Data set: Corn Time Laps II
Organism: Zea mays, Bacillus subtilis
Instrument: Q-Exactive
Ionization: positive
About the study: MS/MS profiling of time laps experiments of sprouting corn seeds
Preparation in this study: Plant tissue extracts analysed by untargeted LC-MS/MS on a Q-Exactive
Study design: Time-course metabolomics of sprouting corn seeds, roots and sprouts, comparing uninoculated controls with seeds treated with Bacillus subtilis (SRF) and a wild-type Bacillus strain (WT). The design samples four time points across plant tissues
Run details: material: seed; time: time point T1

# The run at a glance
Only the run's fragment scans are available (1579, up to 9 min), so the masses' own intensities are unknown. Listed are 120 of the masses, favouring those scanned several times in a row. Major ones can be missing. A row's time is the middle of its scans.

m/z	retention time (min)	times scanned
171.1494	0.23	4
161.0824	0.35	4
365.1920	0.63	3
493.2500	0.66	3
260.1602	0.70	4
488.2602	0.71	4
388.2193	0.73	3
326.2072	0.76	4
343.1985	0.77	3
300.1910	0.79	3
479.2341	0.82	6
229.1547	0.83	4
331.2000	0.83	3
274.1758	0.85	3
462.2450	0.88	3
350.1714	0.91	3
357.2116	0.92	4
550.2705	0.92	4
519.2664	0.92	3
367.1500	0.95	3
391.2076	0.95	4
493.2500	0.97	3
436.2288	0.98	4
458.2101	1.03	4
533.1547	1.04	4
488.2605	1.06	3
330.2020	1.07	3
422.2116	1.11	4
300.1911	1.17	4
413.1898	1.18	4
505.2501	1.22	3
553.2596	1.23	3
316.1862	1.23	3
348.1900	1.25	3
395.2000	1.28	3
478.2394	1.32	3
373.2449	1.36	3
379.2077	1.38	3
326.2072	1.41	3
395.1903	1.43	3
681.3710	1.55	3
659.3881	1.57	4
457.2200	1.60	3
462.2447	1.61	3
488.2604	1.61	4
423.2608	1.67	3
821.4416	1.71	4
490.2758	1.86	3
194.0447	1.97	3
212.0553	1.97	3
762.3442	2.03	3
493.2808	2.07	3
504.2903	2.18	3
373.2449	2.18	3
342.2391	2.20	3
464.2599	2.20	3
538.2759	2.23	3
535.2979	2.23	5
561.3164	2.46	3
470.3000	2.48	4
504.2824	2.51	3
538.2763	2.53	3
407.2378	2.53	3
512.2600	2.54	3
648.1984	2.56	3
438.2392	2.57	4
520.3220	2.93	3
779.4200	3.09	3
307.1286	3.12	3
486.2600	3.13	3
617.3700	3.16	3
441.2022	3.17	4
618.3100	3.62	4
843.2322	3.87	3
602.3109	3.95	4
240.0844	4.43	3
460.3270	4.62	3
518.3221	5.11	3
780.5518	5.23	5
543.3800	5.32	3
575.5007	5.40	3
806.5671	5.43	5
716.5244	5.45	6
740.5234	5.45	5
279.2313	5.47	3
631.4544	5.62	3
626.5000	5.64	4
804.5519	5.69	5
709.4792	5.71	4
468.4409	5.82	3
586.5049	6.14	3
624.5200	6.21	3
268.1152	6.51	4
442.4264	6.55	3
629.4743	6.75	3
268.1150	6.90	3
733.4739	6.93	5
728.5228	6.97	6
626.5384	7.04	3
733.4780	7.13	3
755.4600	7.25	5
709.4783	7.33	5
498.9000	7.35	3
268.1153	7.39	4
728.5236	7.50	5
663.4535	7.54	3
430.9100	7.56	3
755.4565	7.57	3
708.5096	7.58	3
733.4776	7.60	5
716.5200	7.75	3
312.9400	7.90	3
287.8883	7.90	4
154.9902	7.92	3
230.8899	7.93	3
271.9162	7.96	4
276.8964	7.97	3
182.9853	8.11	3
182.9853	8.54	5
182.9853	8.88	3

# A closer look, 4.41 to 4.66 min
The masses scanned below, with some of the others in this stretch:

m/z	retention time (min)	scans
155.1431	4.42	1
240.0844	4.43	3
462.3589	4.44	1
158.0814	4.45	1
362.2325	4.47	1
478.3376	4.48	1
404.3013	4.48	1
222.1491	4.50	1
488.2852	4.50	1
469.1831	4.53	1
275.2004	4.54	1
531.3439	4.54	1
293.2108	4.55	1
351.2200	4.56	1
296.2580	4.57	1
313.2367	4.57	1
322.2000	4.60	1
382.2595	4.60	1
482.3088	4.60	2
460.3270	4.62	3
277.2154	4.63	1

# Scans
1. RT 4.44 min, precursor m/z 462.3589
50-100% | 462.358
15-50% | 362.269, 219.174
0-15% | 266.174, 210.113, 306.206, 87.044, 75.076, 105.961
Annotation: Ion C28H48NO4+, likely [M+H]+ of C28H47NO4; structure open.
Annotated peaks:
- 462.358: C28H48NO4+ (precursor)
- 362.269: C22H36NO3+
- 306.206: C18H28NO3+
- 266.174: C15H24NO3+
- 219.174: C15H23O+
- 210.113: C11H16NO3+
- 87.044: C4H7O2+
Structure candidates for C28H47NO4 [M+H]+, most likely first:
- CC(C)(C)c1cc(CCC(=O)OCCN2C(C)(C)CC(O)CC2(C)C)cc(C(C)(C)C)c1O (in silico), p=21%
- CC(C)(C)c1cc(CCC(=O)OC2CC(C)(C)N(CCO)C(C)(C)C2)cc(C(C)(C)C)c1O, p=4%
- CCCCc1cc(CCC(=O)OCCN2C(C)(C)CC(O)CC2(C)C)cc(CCCC)c1O, p=4%
- other, p=71%

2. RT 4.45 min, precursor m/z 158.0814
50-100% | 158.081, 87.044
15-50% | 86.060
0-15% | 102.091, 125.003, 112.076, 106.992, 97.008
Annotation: Composition C7H12NO3+; not identified further.
Annotated peaks:
- 158.081: C7H12NO3+ (precursor)
- 112.076: C6H10NO+
- 102.091: C5H12NO+
- 87.044: C4H7O2+
- 86.060: C4H8NO+

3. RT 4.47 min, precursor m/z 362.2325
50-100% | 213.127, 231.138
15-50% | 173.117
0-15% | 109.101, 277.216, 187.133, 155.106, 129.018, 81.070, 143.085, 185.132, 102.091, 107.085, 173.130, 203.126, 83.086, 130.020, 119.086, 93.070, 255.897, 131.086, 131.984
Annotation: Ion formula probably C21H32NO4+.
Annotated peaks:
- 277.216: C18H29O2+
- 231.138: C15H19O2+
- 213.127: C15H17O+
- 187.133: C10H19O3+
- 185.132: C14H17+
- 173.117: C9H17O3+
- 155.106: C9H15O2+
- 143.085: C11H11+
- 129.018: C5H5O4+
- 109.101: C8H13+
- 107.085: C8H11+
- 81.070: C6H9+

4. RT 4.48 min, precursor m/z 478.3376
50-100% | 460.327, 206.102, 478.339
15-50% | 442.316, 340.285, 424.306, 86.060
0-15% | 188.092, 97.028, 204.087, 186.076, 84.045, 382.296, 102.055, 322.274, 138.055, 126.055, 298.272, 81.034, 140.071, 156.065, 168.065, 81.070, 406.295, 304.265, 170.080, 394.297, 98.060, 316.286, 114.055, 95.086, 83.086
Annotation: Ion C24H48NO8+, likely [M+H]+ of C24H47NO8; structure open.
Annotated peaks:
- 478.339: C24H48NO8+ (precursor)
- 460.327: C24H46NO7+
- 442.316: C24H44NO6+
- 424.306: C24H42NO5+
- 382.296: C22H40NO4+
- 340.285: C20H38NO3+
- 206.102: C8H16NO5+
- 204.087: C8H14NO5+
- 188.092: C8H14NO4+
- 186.076: C8H12NO4+
- 140.071: C7H10NO2+
- 138.055: C7H8NO2+
- 126.055: C6H8NO2+
- 102.055: C4H8NO2+
- 97.028: C5H5O2+
- 86.060: C4H8NO+
- 84.045: C4H6NO+
- 81.034: C5H5O+

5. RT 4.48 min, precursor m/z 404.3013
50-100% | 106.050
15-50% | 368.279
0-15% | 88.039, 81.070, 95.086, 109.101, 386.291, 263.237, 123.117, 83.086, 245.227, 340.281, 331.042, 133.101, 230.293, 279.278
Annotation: Ion C21H42NO6+, likely [M+H]+ of C21H41NO6; structure open. Class: Carboxylic acids and derivatives.
Annotated peaks:
- 368.279: C21H38NO4+
- 109.101: C8H13+
- 106.050: C3H8NO3+
- 95.086: C7H11+
- 88.039: C3H6NO2+
- 81.070: C6H9+
Structure candidates for C21H41NO6 [M+H]+, most likely first:
- 2-(9,10-dihydroxyoctadecanoylamino)-3-hydroxypropanoic acid, CCCCCCCCC(O)C(O)CCCCCCCC(=O)NC(CO)C(=O)O, p=49%
- other, p=51%

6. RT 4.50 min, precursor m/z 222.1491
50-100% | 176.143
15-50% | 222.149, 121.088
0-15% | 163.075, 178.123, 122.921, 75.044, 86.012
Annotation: Composition C13H20NO2+; not identified further.
Annotated peaks:
- 222.149: C13H20NO2+ (precursor)
- 178.123: C11H16NO+
- 176.143: C12H18N+
- 163.075: C10H11O2+
- 121.088: C8H11N+•

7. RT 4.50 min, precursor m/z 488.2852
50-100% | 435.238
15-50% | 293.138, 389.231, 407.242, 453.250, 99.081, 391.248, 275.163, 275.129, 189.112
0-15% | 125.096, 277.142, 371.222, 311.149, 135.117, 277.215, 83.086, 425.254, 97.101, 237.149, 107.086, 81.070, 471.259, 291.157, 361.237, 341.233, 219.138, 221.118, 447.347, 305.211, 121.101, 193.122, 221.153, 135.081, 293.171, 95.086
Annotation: Losses from the precursor: H2O + NH3 to 453.250. Small ions: 135.117 C10H15+, 107.086 C8H11+, 99.081 C6H11O+, 97.101 C7H13+, 83.086 C6H11+, 81.070 C6H9+. No formula scored well. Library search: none.

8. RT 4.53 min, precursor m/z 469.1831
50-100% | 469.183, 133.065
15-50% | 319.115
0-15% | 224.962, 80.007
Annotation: Composition C24H30NaO8+; not identified further.
Annotated peaks:
- 469.183: C24H30NaO8+ (precursor)
- 319.115: C15H20NaO6+
- 133.065: C9H9O+
Structure candidates for C24H30O8 [M+Na]+, most likely first:
- CC=Cc1cc(OC)c(OC(C)C(OC(C)=O)c2cc(OC)c(O)c(OC)c2)c(OC)c1, p=10%
- other, p=90%

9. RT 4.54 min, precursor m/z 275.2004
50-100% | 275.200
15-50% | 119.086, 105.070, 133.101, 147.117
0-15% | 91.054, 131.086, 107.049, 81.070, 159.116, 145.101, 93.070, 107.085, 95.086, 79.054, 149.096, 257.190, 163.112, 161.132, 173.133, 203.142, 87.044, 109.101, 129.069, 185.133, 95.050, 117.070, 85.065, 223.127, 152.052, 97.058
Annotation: Composition C18H27O2+; not identified further.
Annotated peaks:
- 275.200: C18H27O2+ (precursor)
- 257.190: C18H25O+
- 203.142: C14H19O+
- 185.133: C14H17+
- 173.133: C13H17+
- 163.112: C11H15O+
- 161.132: C12H17+
- 159.116: C12H15+
- 149.096: C10H13O+
- 147.117: C11H15+
- 145.101: C11H13+
- 133.101: C10H13+
- 131.086: C10H11+
- 129.069: C10H9+
- 119.086: C9H11+
- 117.070: C9H9+
- 109.101: C8H13+
- 107.085: C8H11+
- 107.049: C7H7O+
- 105.070: C8H9+
- 95.086: C7H11+
- 95.050: C6H7O+
- 93.070: C7H9+
- 91.054: C7H7+
- 87.044: C4H7O2+
- 85.065: C5H9O+
- 81.070: C6H9+
- 79.054: C6H7+

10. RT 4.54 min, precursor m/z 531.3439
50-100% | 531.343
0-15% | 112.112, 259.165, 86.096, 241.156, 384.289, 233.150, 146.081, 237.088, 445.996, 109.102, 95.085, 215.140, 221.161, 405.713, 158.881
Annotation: Small ions: 146.081 C6H12NO3+, 112.112 C7H14N+, 109.102 C8H13+, 95.085 C7H11+, 86.096 C5H12N+. Tentative formulas, best first: C30H47N2O6+, score 0.21. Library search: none.

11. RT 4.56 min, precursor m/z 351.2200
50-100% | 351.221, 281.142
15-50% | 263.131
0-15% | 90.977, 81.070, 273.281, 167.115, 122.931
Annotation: Small ions: 81.070 C6H9+. Tentative formulas, best first: C20H32ClN2O+, score 0.16. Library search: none.

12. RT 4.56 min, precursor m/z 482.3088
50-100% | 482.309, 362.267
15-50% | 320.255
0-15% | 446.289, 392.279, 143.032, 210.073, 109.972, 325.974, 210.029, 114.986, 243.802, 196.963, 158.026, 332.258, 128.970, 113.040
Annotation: Composition C24H45NNaO7+; not identified further. This ion alone may not settle the call.
Annotated peaks:
- 482.309: C24H45NNaO7+ (precursor)
- 362.267: C20H37NNaO3+
- 320.255: C18H35NNaO2+
- 210.073: C8H13NNaO4+
- 143.032: C4H8NaO4+

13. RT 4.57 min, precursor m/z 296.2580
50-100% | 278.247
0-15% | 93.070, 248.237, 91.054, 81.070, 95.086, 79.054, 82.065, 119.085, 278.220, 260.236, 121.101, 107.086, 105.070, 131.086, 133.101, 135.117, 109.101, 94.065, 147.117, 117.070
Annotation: Ion C18H34NO2+, likely [M+H]+ of C18H33NO2; structure open.
Annotated peaks:
- 278.247: C18H32NO+
- 260.236: C18H30N+
- 248.237: C17H30N+
- 135.117: C10H15+
- 133.101: C10H13+
- 131.086: C10H11+
- 121.101: C9H13+
- 119.085: C9H11+
- 109.101: C8H13+
- 107.086: C8H11+
- 105.070: C8H9+
- 95.086: C7H11+
- 94.065: C6H8N+
- 93.070: C7H9+
- 91.054: C7H7+
- 82.065: C5H8N+
- 81.070: C6H9+
- 79.054: C6H7+

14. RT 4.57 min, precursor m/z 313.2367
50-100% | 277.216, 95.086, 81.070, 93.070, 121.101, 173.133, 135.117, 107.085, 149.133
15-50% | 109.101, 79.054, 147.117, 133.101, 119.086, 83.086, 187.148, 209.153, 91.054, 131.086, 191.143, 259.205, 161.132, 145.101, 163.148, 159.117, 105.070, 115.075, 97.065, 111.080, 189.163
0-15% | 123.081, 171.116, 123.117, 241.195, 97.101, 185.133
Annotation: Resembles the [M+H]+ spectrum of PGE1 alcohol (CCCCCC(O)C=CC1C(O)CC(=O)C1CCCCCCCO, m/z 341.2686); the precursor differs by -C2H4. Likely C18H32O4, observed as [M+H]+. The formula is firmer than the structure.
Annotated peaks:
- 277.216: C18H29O2+
- 259.205: C18H27O+
- 241.195: C18H25+
- 171.116: C13H15+
- 161.132: C12H17+
- 159.117: C12H15+
- 149.133: C11H17+
- 147.117: C11H15+
- 135.117: C10H15+
- 133.101: C10H13+
- 131.086: C10H11+
- 121.101: C9H13+
- 119.086: C9H11+
- 109.101: C8H13+
- 107.085: C8H11+
- 105.070: C8H9+
- 97.065: C6H9O+
- 95.086: C7H11+
- 93.070: C7H9+
- 91.054: C7H7+
- 83.086: C6H11+
- 81.070: C6H9+
- 79.054: C6H7+

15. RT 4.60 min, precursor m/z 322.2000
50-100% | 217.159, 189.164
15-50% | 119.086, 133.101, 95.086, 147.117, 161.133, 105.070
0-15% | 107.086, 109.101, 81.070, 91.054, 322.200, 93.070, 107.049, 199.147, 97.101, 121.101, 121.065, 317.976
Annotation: Composition C18H28NO4+; not identified further.
Annotated peaks:
- 322.200: C18H28NO4+ (precursor)
- 217.159: C15H21O+
- 189.164: C14H21+
- 161.133: C12H17+
- 147.117: C11H15+
- 133.101: C10H13+
- 119.086: C9H11+
- 109.101: C8H13+
- 107.086: C8H11+
- 107.049: C7H7O+
- 105.070: C8H9+
- 95.086: C7H11+
- 93.070: C7H9+
- 91.054: C7H7+
- 81.070: C6H9+

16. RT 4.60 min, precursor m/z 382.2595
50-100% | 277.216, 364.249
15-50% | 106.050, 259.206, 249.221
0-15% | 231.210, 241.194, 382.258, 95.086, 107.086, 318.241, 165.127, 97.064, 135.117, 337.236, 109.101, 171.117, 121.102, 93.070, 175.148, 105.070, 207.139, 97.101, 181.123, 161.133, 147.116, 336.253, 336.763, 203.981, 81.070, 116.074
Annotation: Ion C21H36NO5+, likely [M+H]+ of C21H35NO5; structure open.
Annotated peaks:
- 382.258: C21H36NO5+ (precursor)
- 364.249: C21H34NO4+
- 337.236: C20H33O4+
- 336.253: C20H34NO3+
- 318.241: C20H32NO2+
- 277.216: C18H29O2+
- 259.206: C18H27O+
- 249.221: C17H29O+
- 241.194: C18H25+
- 231.210: C17H27+
- 207.139: C13H19O2+
- 181.123: C11H17O2+
- 175.148: C13H19+
- 171.117: C13H15+
- 165.127: C11H17O+
- 161.133: C12H17+
- 135.117: C10H15+
- 121.102: C9H13+
- 109.101: C8H13+
- 107.086: C8H11+
- 106.050: C3H8NO3+
- 105.070: C8H9+
- 97.101: C7H13+
- 97.064: C6H9O+
- 95.086: C7H11+
- 93.070: C7H9+

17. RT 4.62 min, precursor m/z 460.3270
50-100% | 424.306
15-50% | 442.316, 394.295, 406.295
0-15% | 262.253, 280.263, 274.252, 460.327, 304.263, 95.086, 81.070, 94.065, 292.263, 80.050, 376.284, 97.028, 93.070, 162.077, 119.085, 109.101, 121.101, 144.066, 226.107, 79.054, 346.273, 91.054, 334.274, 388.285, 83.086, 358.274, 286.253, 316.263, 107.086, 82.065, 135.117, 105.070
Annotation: Ion C24H46NO7+, likely [M+H]+ of C24H45NO7; structure open.
Annotated peaks:
- 460.327: C24H46NO7+ (precursor)
- 442.316: C24H44NO6+
- 424.306: C24H42NO5+
- 406.295: C24H40NO4+
- 394.295: C23H40NO4+
- 376.284: C23H38NO3+
- 292.263: C19H34NO+
- 280.263: C18H34NO+
- 262.253: C18H32N+
- 162.077: C6H12NO4+
- 119.085: C9H11+
- 109.101: C8H13+
- 97.028: C5H5O2+
- 95.086: C7H11+
- 94.065: C6H8N+
- 93.070: C7H9+
- 81.070: C6H9+
- 80.050: C5H6N+

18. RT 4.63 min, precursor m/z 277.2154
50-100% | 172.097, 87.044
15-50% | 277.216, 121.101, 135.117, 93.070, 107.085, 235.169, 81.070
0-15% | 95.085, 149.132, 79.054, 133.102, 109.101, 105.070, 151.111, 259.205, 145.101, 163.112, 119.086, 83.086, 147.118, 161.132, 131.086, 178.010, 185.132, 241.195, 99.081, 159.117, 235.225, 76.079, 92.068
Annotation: Ion formula probably C18H29O2+. A better scan would help confirm this.
Annotated peaks:
- 277.216: C18H29O2+ (precursor)
- 259.205: C18H27O+
- 241.195: C18H25+
- 235.169: C15H23O2+
- 163.112: C11H15O+
- 161.132: C12H17+
- 151.111: C10H15O+
- 149.132: C11H17+
- 147.118: C11H15+
- 145.101: C11H13+
- 135.117: C10H15+
- 133.102: C10H13+
- 131.086: C10H11+
- 121.101: C9H13+
- 119.086: C9H11+
- 109.101: C8H13+
- 107.085: C8H11+
- 105.070: C8H9+
- 99.081: C6H11O+
- 95.085: C7H11+
- 93.070: C7H9+
- 87.044: C4H7O2+
- 83.086: C6H11+
- 81.070: C6H9+
- 79.054: C6H7+

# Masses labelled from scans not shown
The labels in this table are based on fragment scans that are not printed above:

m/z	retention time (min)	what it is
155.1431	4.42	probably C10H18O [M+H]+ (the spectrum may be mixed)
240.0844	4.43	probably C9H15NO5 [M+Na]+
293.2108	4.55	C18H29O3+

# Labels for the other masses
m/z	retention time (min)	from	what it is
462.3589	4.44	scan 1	probably C28H47NO4 [M+H]+
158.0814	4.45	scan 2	C7H12NO3+
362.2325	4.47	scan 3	tentatively C21H32NO4+
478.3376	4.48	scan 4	probably C24H47NO8 [M+H]+
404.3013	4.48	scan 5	probably C21H41NO6 [M+H]+
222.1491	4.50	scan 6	C13H20NO2+
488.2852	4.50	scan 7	unassigned
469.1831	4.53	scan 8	C24H30NaO8+
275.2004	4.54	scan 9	C18H27O2+
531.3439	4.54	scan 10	unassigned
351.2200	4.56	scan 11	unassigned
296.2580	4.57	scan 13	probably C18H33NO2 [M+H]+
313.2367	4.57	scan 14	probably C18H32O4 [M+H]+
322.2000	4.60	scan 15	C18H28NO4+
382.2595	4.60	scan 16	probably C21H35NO5 [M+H]+
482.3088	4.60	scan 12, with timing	probably [M+Na]+ of the molecule that gives 460.3270 (C24H45NO7)
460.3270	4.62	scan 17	probably C24H45NO7 [M+H]+
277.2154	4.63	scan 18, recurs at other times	tentatively C18H29O2+ (perhaps background, or a peak's tail)

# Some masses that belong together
- At 4.62 min, 2 masses probably come from one molecule, C24H45NO7: 460.3270 [M+H]+ and 482.3088 [M+Na]+.